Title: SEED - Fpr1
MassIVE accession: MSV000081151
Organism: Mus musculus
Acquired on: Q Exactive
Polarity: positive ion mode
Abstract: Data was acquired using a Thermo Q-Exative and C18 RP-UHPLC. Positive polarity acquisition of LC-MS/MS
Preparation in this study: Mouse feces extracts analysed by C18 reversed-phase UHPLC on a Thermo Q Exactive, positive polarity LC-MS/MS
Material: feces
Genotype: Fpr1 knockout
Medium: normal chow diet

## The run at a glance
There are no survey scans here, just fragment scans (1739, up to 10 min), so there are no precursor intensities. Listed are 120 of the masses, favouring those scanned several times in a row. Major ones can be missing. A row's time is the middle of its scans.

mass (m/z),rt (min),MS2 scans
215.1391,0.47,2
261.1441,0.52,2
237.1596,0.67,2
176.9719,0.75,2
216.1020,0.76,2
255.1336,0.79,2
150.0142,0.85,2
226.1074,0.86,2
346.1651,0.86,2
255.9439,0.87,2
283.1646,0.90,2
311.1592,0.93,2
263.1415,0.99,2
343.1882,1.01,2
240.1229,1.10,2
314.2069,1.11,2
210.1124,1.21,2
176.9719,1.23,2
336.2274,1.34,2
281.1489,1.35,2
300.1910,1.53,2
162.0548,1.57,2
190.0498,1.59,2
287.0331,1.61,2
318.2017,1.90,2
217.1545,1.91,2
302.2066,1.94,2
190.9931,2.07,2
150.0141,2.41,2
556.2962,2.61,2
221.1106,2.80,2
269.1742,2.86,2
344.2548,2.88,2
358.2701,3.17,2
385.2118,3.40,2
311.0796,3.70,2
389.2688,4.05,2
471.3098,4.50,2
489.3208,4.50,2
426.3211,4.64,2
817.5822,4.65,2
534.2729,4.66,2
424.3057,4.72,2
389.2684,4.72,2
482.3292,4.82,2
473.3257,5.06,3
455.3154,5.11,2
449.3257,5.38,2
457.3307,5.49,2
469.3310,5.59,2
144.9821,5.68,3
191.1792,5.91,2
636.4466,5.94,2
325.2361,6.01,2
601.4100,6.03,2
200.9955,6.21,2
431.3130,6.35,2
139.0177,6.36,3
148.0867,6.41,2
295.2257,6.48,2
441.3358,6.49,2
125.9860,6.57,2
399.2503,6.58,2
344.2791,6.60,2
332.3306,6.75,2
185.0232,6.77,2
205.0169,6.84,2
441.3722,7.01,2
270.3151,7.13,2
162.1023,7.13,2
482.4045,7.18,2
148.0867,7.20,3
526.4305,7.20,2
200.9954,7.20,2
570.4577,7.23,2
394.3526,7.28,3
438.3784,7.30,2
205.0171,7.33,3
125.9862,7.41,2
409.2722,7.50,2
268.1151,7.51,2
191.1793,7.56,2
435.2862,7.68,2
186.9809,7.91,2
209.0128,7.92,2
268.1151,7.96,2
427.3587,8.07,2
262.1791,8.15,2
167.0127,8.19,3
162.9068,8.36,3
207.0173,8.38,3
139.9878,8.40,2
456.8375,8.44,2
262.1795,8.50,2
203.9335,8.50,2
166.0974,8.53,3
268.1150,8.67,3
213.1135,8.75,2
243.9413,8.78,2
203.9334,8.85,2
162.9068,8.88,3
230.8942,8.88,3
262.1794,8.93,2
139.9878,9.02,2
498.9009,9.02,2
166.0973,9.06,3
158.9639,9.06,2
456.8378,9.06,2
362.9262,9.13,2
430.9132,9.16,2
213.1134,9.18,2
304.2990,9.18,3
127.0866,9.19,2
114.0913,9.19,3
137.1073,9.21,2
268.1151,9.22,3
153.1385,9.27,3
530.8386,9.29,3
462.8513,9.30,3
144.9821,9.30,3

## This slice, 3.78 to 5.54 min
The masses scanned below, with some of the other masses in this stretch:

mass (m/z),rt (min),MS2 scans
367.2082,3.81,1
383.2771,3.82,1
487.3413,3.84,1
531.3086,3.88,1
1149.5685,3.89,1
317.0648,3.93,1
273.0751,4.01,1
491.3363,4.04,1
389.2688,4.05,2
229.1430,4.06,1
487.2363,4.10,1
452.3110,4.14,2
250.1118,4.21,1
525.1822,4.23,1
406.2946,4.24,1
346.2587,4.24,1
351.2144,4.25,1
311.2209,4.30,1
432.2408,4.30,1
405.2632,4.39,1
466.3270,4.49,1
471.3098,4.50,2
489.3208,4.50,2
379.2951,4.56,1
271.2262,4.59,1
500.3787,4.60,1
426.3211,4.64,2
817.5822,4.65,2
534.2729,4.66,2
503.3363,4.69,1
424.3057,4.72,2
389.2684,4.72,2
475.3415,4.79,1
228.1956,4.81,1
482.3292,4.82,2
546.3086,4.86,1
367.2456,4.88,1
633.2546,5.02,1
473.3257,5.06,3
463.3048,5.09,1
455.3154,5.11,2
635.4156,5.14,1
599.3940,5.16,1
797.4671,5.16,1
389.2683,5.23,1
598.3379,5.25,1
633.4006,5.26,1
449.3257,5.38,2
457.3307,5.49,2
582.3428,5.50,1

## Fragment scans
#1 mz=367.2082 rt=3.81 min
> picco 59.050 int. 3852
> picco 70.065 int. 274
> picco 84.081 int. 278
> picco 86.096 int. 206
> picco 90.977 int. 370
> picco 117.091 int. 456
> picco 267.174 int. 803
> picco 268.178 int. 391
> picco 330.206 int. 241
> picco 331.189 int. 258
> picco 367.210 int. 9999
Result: C18H32NaO6+; most likely C18H32O6 as [M+Na]+. No structure assigned. This ion alone may not settle the call. Estimated probability 0.81.
Fragment ions:
- 59.050 C3H7O+
- 117.091 C6H13O2+
- 367.210 C18H32NaO6+ (precursor)

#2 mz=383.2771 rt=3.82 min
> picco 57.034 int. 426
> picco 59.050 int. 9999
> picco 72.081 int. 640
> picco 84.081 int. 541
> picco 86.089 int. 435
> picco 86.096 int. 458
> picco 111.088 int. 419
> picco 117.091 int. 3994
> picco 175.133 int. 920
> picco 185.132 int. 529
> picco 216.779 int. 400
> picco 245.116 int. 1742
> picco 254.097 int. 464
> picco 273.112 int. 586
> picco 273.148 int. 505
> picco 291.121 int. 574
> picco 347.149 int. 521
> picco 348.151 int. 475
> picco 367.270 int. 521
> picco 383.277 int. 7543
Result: Candidate ion formulas, none certain: C22H39O5+, score 0.23. Low-mass fragments fit 117.091 C6H13O2+, 84.081 C5H10N+, 72.081 C4H10N+, 59.050 C3H7O+.

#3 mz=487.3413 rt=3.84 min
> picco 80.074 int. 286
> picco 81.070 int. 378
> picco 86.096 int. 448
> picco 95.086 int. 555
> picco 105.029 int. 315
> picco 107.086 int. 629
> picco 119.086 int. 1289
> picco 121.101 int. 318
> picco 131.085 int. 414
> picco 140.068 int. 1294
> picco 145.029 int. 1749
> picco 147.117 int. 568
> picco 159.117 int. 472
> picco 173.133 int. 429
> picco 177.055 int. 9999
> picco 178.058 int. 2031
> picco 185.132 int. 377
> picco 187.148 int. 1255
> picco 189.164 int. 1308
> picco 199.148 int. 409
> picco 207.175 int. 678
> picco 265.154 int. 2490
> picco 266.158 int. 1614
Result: Best ion formula, uncertain: C30H47O5+. Estimated probability 0.88.
Fragment ions:
- 95.086 C7H11+
- 107.086 C8H11+
- 119.086 C9H11+
- 131.085 C10H11+
- 145.029 C9H5O2+
- 147.117 C11H15+
- 159.117 C12H15+
- 173.133 C13H17+
- 177.055 C10H9O3+
- 187.148 C14H19+
- 189.164 C14H21+
- 199.148 C15H19+
- 207.175 C14H23O+

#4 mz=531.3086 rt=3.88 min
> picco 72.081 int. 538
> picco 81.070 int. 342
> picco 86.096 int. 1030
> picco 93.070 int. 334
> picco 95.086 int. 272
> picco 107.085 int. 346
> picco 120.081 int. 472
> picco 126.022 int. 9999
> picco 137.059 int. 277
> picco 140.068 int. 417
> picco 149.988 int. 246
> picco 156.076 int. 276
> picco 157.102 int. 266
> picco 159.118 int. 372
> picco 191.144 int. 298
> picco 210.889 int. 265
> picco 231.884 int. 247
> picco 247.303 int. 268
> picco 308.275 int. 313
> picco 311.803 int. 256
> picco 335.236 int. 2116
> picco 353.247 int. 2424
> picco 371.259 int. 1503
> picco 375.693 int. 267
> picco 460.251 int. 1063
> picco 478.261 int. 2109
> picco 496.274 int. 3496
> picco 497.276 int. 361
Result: Best ion formula, uncertain: C26H47N2O7S+. Estimated probability 0.67. Likely class: Steroids and steroid derivatives.
Candidates for C26H43NO7S [M+NH4]+, with the chance of each:
- CC(CCC(=O)NCCS(=O)(=O)O)C1CCC2C3C(=O)C(O)C4CC(O)CCC4(C)C3CCC12C (in silico), p=14%
- something else, p=86%
Fragment ions:
- 72.081 C4H10N+
- 86.096 C5H12N+
- 120.081 C8H10N+
- 126.022 C2H8NO3S+
- 371.259 C24H35O3+
- 460.251 C26H38NO4S+
- 478.261 C26H40NO5S+
- 496.274 C26H42NO6S+

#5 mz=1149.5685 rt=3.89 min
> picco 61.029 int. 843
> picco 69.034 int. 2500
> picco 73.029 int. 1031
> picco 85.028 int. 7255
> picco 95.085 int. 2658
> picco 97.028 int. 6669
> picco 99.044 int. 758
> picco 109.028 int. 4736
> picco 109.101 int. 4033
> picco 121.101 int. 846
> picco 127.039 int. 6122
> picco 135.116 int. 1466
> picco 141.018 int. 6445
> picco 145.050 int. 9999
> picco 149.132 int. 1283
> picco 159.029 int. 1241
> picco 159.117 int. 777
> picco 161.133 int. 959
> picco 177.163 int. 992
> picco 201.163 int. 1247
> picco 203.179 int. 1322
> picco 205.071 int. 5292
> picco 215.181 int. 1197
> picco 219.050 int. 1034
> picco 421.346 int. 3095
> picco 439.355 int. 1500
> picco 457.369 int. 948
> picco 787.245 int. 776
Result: Tentatively CC(=O)OC1CC(C)(C)CC2C3=CCC4C5(C)CCC(OC6OC(C(=O)O)C(O)C(OC7OCC(O)C(O)C7OC7OC(CO)C(O)C(O)C7O)C6OC6OC(CO)C(O)C(O)C6O)C(C)(C)C5CCC4(C)C3(C)CC(O)C12CO or a related isomer (C55H88O25, [M+H]+). Estimated probability 0.51.
Fragment ions:
- 61.029 C2H5O2+
- 69.034 C4H5O+
- 73.029 C3H5O2+
- 85.028 C4H5O2+
- 95.085 C7H11+
- 97.028 C5H5O2+
- 99.044 C5H7O2+
- 109.028 C6H5O2+
- 109.101 C8H13+
- 121.101 C9H13+
- 127.039 C6H7O3+
- 135.116 C10H15+
- 141.018 C6H5O4+
- 145.050 C6H9O4+
- 149.132 C11H17+
- 159.029 C6H7O5+
- 159.117 C12H15+
- 161.133 C12H17+
- 177.163 C13H21+
- 201.163 C15H21+
- 203.179 C15H23+
- 205.071 C8H13O6+
- 219.050 C8H11O7+
- 421.346 C30H45O+
- 439.355 C30H47O2+
- 457.369 C30H49O3+

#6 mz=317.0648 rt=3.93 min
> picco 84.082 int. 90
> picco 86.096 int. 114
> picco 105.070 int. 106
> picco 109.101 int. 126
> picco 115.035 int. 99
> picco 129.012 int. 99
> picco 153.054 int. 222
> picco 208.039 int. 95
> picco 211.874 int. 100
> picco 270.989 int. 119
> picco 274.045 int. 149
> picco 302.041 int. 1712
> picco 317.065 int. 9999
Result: Composition C16H13O7+; not identified further. A better scan would help confirm this. Estimated probability 0.95.
Fragment ions:
- 105.070 C8H9+
- 153.054 C8H9O3+
- 302.041 C15H10O7+•
- 317.065 C16H13O7+ (precursor)

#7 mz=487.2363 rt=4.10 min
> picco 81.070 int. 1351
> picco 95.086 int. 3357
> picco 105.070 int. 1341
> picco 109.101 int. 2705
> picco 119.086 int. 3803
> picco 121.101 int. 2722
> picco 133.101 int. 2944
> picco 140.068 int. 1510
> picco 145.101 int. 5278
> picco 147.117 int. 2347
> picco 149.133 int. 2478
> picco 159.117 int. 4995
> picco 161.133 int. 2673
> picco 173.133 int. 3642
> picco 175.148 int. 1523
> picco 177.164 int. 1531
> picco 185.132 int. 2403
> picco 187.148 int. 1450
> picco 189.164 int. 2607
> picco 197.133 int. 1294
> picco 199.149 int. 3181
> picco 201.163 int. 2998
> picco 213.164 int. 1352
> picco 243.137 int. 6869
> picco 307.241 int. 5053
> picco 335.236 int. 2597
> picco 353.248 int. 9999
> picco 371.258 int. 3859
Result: C24H39O8S+; most likely C24H38O8S as [M+H]+. No structure assigned. Estimated probability 0.88. Likely class: Steroids and steroid derivatives.
Fragment ions:
- 81.070 C6H9+
- 95.086 C7H11+
- 105.070 C8H9+
- 109.101 C8H13+
- 119.086 C9H11+
- 121.101 C9H13+
- 133.101 C10H13+
- 145.101 C11H13+
- 147.117 C11H15+
- 149.133 C11H17+
- 159.117 C12H15+
- 161.133 C12H17+
- 173.133 C13H17+
- 175.148 C13H19+
- 177.164 C13H21+
- 185.132 C14H17+
- 187.148 C14H19+
- 189.164 C14H21+
- 197.133 C15H17+
- 199.149 C15H19+
- 201.163 C15H21+
- 213.164 C16H21+
- 243.137 C16H19O2+
- 307.241 C23H31+

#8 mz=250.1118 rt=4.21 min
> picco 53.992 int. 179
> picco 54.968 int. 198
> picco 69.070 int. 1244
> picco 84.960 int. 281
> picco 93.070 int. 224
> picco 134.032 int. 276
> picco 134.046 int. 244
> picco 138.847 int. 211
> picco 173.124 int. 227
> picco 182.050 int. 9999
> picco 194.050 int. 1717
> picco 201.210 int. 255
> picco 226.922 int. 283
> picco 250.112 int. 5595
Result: [M+H]+ of C11H15N5S, probably N-(3-methylbut-2-enyl)-2-methylsulfanyl-7H-purin-6-amine, CSc1nc(NCC=C(C)C)c2[nH]cnc2n1. Estimated probability 0.73. Likely class: Imidazopyrimidines.
Candidates for C11H15N5S [M+H]+, with the chance of each:
- N-(3-methylbut-2-enyl)-2-methylsulfanyl-7H-purin-6-amine, CSc1nc(NCC=C(C)C)c2[nH]cnc2n1, p=73%
- something else, p=27%
Fragment ions:
- 69.070 C5H9+ (*CC=C(C)C)
- 182.050 C6H8N5S+ (*Nc1nc(SC)nc2nc[nH]c12)
- 194.050 C7H8N5S+ (*CNc1nc(SC)nc2nc[nH]c12)
- 250.112 C11H16N5S+ (precursor)

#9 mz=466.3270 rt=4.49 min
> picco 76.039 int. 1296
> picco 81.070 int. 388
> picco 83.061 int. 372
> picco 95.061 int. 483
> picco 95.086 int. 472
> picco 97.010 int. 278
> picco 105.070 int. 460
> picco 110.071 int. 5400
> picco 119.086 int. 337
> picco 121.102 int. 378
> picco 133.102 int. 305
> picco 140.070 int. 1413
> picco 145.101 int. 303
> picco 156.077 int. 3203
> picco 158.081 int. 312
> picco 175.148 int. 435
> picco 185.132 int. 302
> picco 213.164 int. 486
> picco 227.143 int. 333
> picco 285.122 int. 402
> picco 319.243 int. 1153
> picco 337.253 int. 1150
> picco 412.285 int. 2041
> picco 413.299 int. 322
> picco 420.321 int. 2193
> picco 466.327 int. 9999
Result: Composition C25H44N3O5+; not identified further. A better scan would help confirm this. Estimated probability 0.97.
Fragment ions:
- 76.039 C2H6NO2+
- 81.070 C6H9+
- 83.061 C4H7N2+
- 95.061 C5H7N2+
- 95.086 C7H11+
- 105.070 C8H9+
- 110.071 C5H8N3+
- 119.086 C9H11+
- 121.102 C9H13+
- 133.102 C10H13+
- 140.070 C7H10NO2+
- 145.101 C11H13+
- 156.077 C6H10N3O2+
- 175.148 C13H19+
- 185.132 C14H17+
- 213.164 C16H21+
- 227.143 C16H19O+
- 319.243 C24H31+
- 337.253 C24H33O+
- 413.299 C22H41N2O5+
- 420.321 C24H42N3O3+
- 466.327 C25H44N3O5+ (precursor)

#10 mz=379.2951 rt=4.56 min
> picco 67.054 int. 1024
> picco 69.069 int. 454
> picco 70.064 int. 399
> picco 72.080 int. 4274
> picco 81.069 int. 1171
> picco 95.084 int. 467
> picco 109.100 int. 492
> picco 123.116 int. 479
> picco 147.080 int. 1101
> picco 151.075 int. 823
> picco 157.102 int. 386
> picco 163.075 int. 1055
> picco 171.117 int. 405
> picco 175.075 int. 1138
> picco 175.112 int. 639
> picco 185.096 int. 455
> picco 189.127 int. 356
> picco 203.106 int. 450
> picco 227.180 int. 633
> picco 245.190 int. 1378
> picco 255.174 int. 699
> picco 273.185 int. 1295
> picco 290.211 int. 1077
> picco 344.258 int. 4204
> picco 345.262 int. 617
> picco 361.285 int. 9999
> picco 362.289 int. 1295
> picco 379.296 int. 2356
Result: C22H39N2O3+; most likely C22H38N2O3 as [M+H]+. No structure assigned. Estimated probability 0.89.
Fragment ions:
- 67.054 C5H7+
- 69.069 C5H9+
- 72.080 C4H10N+
- 123.116 C9H15+
- 147.080 C10H11O+
- 151.075 C9H11O2+
- 163.075 C10H11O2+
- 171.117 C13H15+
- 175.075 C11H11O2+
- 175.112 C12H15O+
- 185.096 C13H13O+
- 203.106 C13H15O2+
- 245.190 C17H25O+
- 290.211 C18H28NO2+
- 344.258 C22H34NO2+
- 361.285 C22H37N2O2+
- 379.296 C22H39N2O3+ (precursor)

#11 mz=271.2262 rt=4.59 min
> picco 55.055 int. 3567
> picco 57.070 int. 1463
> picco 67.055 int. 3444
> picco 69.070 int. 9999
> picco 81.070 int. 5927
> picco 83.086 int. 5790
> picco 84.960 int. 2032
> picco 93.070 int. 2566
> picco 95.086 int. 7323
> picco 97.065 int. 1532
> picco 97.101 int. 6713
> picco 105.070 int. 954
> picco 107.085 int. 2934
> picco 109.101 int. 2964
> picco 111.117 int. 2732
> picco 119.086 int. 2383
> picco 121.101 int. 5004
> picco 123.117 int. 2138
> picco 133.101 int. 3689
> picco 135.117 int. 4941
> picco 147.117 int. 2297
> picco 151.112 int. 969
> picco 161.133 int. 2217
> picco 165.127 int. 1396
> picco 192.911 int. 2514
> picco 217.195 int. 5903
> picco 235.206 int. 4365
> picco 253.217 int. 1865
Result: Composition C16H31O3+; not identified further. Estimated probability 1.00. Likely class: Fatty Acyls.
Fragment ions:
- 55.055 C4H7+
- 57.070 C4H9+
- 67.055 C5H7+
- 69.070 C5H9+
- 81.070 C6H9+
- 83.086 C6H11+
- 93.070 C7H9+
- 95.086 C7H11+
- 97.065 C6H9O+
- 97.101 C7H13+
- 105.070 C8H9+
- 107.085 C8H11+
- 109.101 C8H13+
- 111.117 C8H15+
- 119.086 C9H11+
- 121.101 C9H13+
- 123.117 C9H15+
- 133.101 C10H13+
- 135.117 C10H15+
- 147.117 C11H15+
- 217.195 C16H25+
- 235.206 C16H27O+
- 253.217 C16H29O2+

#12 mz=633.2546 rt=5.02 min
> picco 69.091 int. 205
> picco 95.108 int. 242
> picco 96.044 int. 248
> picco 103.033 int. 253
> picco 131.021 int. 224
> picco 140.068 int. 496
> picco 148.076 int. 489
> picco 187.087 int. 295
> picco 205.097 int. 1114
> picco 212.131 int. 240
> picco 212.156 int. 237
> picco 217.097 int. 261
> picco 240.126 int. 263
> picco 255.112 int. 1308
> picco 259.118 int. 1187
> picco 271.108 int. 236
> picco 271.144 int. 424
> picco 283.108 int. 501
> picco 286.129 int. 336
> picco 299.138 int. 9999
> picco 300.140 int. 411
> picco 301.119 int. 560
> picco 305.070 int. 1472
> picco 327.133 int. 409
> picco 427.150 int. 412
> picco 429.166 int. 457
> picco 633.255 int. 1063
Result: Best ion formula, uncertain: C33H37N4O9+. The call may need more than this one scan. Estimated probability 0.62.
Fragment ions:
- 148.076 C9H10NO+
- 205.097 C11H13N2O2+
- 255.112 C15H15N2O2+
- 271.144 C16H19N2O2+
- 283.108 C16H15N2O3+
- 299.138 C17H19N2O3+
- 301.119 C16H17N2O4+
- 327.133 C18H19N2O4+
- 427.150 C22H23N2O7+
- 429.166 C22H25N2O7+
- 633.255 C33H37N4O9+ (precursor)

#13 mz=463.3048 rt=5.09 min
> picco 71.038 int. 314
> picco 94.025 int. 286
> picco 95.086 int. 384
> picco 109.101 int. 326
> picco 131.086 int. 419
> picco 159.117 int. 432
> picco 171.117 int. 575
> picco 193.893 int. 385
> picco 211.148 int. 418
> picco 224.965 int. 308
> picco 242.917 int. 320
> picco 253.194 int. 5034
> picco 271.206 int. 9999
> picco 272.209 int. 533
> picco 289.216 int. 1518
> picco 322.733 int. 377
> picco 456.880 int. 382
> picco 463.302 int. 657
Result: C27H43O6+; most likely C27H42O6 as [M+H]+. No structure assigned. Estimated probability 0.84.
Fragment ions:
- 131.086 C10H11+
- 159.117 C12H15+
- 171.117 C13H15+
- 211.148 C16H19+
- 253.194 C19H25+
- 271.206 C19H27O+
- 289.216 C19H29O2+
- 463.302 C27H43O6+ (precursor)

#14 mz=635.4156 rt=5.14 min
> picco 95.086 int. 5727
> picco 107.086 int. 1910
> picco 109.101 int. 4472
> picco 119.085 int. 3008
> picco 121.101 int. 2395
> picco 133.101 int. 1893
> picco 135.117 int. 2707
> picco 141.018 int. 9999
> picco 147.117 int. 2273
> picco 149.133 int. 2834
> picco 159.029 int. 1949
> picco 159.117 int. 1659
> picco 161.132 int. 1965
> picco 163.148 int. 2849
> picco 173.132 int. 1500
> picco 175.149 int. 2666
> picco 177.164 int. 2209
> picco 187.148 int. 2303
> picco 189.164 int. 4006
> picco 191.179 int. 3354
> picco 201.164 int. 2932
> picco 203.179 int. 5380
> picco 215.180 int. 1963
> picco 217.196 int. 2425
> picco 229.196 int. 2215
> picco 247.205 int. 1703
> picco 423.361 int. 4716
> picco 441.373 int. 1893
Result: C36H59O9+; most likely C36H58O9 as [M+H]+. No structure assigned. Estimated probability 0.89.
Candidates for C36H58O9 [M+H]+, with the chance of each:
- soyasapogenol B 3-O-beta-glucuronide, CC1(C)CC(O)C2(C)CCC3(C)C(=CCC4C5(C)CCC(OC6OC(C(=O)O)C(O)C(O)C6O)C(C)(CO)C5CCC43C)C2C1, p=17%
- something else, p=83%
Fragment ions:
- 95.086 C7H11+
- 107.086 C8H11+
- 109.101 C8H13+
- 119.085 C9H11+
- 121.101 C9H13+
- 133.101 C10H13+
- 135.117 C10H15+
- 141.018 C6H5O4+
- 147.117 C11H15+
- 149.133 C11H17+
- 159.029 C6H7O5+
- 159.117 C12H15+
- 161.132 C12H17+
- 163.148 C12H19+
- 173.132 C13H17+
- 175.149 C13H19+
- 177.164 C13H21+
- 187.148 C14H19+
- 189.164 C14H21+
- 191.179 C14H23+
- 201.164 C15H21+
- 203.179 C15H23+
- 215.180 C16H23+
- 217.196 C16H25+
- 229.196 C17H25+
- 247.205 C17H27O+
- 423.361 C30H47O+
- 441.373 C30H49O2+

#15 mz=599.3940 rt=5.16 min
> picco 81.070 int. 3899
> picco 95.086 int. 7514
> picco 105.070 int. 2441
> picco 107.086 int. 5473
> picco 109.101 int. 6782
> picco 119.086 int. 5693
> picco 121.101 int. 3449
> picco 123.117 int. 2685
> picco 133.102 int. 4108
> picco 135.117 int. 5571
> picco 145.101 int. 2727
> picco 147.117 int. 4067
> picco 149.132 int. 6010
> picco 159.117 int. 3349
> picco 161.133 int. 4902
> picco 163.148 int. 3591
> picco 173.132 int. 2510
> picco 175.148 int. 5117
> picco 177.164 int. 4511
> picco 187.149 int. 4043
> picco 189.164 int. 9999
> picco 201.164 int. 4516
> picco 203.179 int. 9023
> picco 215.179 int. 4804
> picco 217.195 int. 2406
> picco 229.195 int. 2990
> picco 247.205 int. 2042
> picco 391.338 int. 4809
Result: Appears at about the same time as scan 14, and together they fit one molecule, C36H58O9, as [M+H]+ there and [M+H-2H2O]+ here. Tentatively soyasapogenol B 3-O-beta-glucuronide, CC1(C)CC(O)C2(C)CCC3(C)C(=CCC4C5(C)CCC(OC6OC(C(=O)O)C(O)C(O)C6O)C(C)(CO)C5CCC43C)C2C1 or a related isomer (C36H58O9, [M+H-2H2O]+). Estimated probability 0.50.
Candidates for C36H58O9 [M+H-2H2O]+, with the chance of each:
- soyasapogenol B 3-O-beta-glucuronide, CC1(C)CC(O)C2(C)CCC3(C)C(=CCC4C5(C)CCC(OC6OC(C(=O)O)C(O)C(O)C6O)C(C)(CO)C5CCC43C)C2C1, p=24%
- something else, p=76%
Fragment ions:
- 81.070 C6H9+
- 95.086 C7H11+
- 105.070 C8H9+
- 107.086 C8H11+
- 109.101 C8H13+
- 119.086 C9H11+
- 121.101 C9H13+
- 123.117 C9H15+
- 133.102 C10H13+
- 135.117 C10H15+
- 145.101 C11H13+
- 147.117 C11H15+
- 149.132 C11H17+
- 159.117 C12H15+
- 161.133 C12H17+
- 163.148 C12H19+
- 173.132 C13H17+
- 175.148 C13H19+
- 177.164 C13H21+
- 187.149 C14H19+
- 189.164 C14H21+
- 201.164 C15H21+
- 203.179 C15H23+
- 215.179 C16H23+
- 217.195 C16H25+
- 229.195 C17H25+
- 247.205 C17H27O+

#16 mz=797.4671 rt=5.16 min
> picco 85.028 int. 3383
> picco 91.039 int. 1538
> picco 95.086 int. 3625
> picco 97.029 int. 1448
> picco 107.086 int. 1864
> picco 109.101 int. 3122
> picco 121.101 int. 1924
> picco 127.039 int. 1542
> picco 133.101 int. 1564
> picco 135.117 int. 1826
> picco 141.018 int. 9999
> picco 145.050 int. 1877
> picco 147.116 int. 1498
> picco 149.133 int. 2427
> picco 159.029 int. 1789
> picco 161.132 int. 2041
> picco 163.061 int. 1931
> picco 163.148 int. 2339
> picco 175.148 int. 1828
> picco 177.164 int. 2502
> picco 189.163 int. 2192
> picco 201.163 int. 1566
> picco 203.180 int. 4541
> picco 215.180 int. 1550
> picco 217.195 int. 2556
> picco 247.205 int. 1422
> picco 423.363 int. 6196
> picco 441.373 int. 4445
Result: Tentatively Soyasaponin III, CC1(C)CC(O)C2(C)CCC3(C)C(=CCC4C5(C)CCC(OC6OC(C(=O)O)C(O)C(O)C6OC6OC(CO)C(O)C(O)C6O)C(C)(CO)C5CCC43C)C2C1 or a related isomer (C42H68O14, [M+H]+). Estimated probability 0.52.
Candidates for C42H68O14 [M+H]+, with the chance of each:
- Soyasaponin III, CC1(C)CC(O)C2(C)CCC3(C)C(=CCC4C5(C)CCC(OC6OC(C(=O)O)C(O)C(O)C6OC6OC(CO)C(O)C(O)C6O)C(C)(CO)C5CCC43C)C2C1, p=29%
- something else, p=71%
Fragment ions:
- 85.028 C4H5O2+
- 91.039 C3H7O3+
- 95.086 C7H11+
- 97.029 C5H5O2+
- 107.086 C8H11+
- 109.101 C8H13+
- 121.101 C9H13+
- 127.039 C6H7O3+
- 133.101 C10H13+
- 135.117 C10H15+
- 141.018 C6H5O4+
- 145.050 C6H9O4+
- 147.116 C11H15+
- 149.133 C11H17+
- 159.029 C6H7O5+
- 161.132 C12H17+
- 163.061 C6H11O5+
- 163.148 C12H19+
- 175.148 C13H19+
- 177.164 C13H21+
- 189.163 C14H21+
- 201.163 C15H21+
- 203.180 C15H23+
- 215.180 C16H23+
- 217.195 C16H25+
- 247.205 C17H27O+
- 423.363 C30H47O+
- 441.373 C30H49O2+

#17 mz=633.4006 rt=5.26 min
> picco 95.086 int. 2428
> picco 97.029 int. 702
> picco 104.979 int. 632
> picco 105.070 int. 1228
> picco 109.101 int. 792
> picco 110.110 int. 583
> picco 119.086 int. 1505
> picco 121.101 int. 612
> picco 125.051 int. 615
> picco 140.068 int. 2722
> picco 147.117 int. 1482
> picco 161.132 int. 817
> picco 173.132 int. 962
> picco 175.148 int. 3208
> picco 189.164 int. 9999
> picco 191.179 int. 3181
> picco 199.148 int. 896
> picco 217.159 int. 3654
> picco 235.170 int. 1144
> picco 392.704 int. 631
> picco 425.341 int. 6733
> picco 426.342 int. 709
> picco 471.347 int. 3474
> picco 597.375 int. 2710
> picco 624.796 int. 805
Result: Best ion formula, uncertain: C36H57O9+. Estimated probability 0.80.
Candidates for C36H56O9 [M+H]+, with the chance of each:
- CC1(C(=O)OC2OC(CO)C(O)C(O)C2O)CCC2(C)CCC3(C)C(=CC(=O)C4C5(C)CCC(O)C(C)(C)C5CCC43C)C2C1, p=14%
- CC1(C)CCC2(C(=O)OC3OC(CO)C(O)C(O)C3O)CCC3(C)C(=CC(=O)C4C5(C)CCC(O)C(C)(C)C5CCC43C)C2C1, p=8%
- CC1(C(=O)O)CCC2(C)CCC3(C)C(=CC(=O)C4C5(C)CCC(OC6OC(CO)C(O)C(O)C6O)C(C)(C)C5CCC43C)C2C1, p=6%
- C=C(C)C1CCC2(C(=O)OC3OC(CO)C(O)C(O)C3O)CCC3(C)C(CCC4C5(C)CCC(=O)C(C)(C)C5CC(O)C43C)C12, p=3%
- something else, p=69%
Fragment ions:
- 95.086 C7H11+
- 97.029 C5H5O2+
- 105.070 C8H9+
- 109.101 C8H13+
- 119.086 C9H11+
- 121.101 C9H13+
- 147.117 C11H15+
- 161.132 C12H17+
- 173.132 C13H17+
- 175.148 C13H19+
- 189.164 C14H21+
- 191.179 C14H23+
- 199.148 C15H19+
- 217.159 C15H21O+
- 235.170 C15H23O2+
- 425.341 C29H45O2+
- 471.347 C30H47O4+

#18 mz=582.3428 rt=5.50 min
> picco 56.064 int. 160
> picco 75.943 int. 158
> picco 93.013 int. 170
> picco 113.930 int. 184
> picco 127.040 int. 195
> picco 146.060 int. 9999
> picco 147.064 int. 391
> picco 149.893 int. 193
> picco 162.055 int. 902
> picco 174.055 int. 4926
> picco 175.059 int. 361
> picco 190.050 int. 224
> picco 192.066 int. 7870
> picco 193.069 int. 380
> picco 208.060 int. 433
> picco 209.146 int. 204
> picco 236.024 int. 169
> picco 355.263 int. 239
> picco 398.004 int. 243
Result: Composition C34H48NO7+; not identified further. Estimated probability 0.95. Likely class: Steroids and steroid derivatives. A better scan would help confirm this.
Fragment ions:
- 146.060 C9H8NO+
- 162.055 C9H8NO2+
- 174.055 C10H8NO2+
- 192.066 C10H10NO3+
- 208.060 C10H10NO4+

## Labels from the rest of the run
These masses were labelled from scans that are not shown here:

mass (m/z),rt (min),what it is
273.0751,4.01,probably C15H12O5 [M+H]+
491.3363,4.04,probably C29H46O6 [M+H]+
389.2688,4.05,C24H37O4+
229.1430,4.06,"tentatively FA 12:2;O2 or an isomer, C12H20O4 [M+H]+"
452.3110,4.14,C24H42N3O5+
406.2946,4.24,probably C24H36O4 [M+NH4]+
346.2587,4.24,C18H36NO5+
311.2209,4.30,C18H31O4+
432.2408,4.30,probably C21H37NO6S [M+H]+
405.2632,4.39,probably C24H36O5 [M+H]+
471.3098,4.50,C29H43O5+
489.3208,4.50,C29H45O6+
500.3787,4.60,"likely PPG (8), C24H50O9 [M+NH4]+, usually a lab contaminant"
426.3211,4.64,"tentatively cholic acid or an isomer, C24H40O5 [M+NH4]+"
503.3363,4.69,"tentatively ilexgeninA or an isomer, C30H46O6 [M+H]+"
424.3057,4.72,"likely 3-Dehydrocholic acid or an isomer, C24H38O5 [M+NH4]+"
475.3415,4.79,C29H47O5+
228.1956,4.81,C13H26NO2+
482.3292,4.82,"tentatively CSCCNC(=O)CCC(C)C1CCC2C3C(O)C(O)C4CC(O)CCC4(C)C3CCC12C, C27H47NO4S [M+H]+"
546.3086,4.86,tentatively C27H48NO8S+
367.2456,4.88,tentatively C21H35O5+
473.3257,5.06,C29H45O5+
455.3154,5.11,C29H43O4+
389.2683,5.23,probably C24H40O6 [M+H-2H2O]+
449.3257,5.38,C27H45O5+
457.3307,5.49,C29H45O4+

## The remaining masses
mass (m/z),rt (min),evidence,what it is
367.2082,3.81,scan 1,probably C18H32O6 [M+Na]+
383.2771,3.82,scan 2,not assigned
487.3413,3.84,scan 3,tentatively C30H47O5+
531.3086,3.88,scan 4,tentatively C26H47N2O7S+
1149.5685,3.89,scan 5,"tentatively CC(=O)OC1CC(C)(C)CC2C3=CCC4C5(C)CCC(OC6OC(C(=O)O)C(O)C(OC7OCC(O)C(O)C7OC7OC(CO)C(O)C(O)C7O)C6OC6OC(CO)C(O)C(O)C6O)C(C)(C)C5CCC4(C)C3(C)CC(O)C12CO or an isomer, C55H88O25 [M+H]+"
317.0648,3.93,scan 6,probably C16H13O7+
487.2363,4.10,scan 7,probably C24H38O8S [M+H]+
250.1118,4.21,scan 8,"likely N-(3-methylbut-2-enyl)-2-methylsulfanyl-7H-purin-6-amine, C11H15N5S [M+H]+"
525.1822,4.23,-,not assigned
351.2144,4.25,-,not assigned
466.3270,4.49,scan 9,probably C25H44N3O5+
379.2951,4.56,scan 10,probably C22H38N2O3 [M+H]+
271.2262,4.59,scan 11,C16H31O3+
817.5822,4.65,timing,probably [2M+H]+ of the molecule that gives 426.3211 (tentatively cholic acid or an isomer)
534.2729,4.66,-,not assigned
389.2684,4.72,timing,probably [M+H-H2O]+ of the molecule that gives 424.3057 (likely 3-Dehydrocholic acid or an isomer)
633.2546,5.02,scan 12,tentatively C33H37N4O9+
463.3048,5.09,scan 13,probably C27H42O6 [M+H]+
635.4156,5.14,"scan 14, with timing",probably [M+H]+ of the molecule that gives 599.3940 (tentatively soyasapogenol B 3-O-beta-glucuronide or an isomer)
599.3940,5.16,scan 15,"tentatively soyasapogenol B 3-O-beta-glucuronide or an isomer, C36H58O9 [M+H-2H2O]+"
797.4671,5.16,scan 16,"tentatively Soyasaponin III or an isomer, C42H68O14 [M+H]+"
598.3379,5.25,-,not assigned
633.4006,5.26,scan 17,tentatively C36H57O9+
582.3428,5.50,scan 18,probably C34H48NO7+

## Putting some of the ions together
- At 4.64 min, 2 masses probably come from one molecule, tentatively cholic acid or an isomer (C24H40O5): 426.3211 [M+NH4]+ and 817.5822 [2M+H]+.
- At 4.72 min, 2 masses probably come from one molecule, likely 3-Dehydrocholic acid or an isomer (C24H38O5): 424.3057 [M+NH4]+ and 389.2684 [M+H-H2O]+.
- At 5.16 min, 2 masses probably come from one molecule, tentatively soyasapogenol B 3-O-beta-glucuronide or an isomer (C36H58O9): 599.3940 [M+H-2H2O]+ and 635.4156 [M+H]+.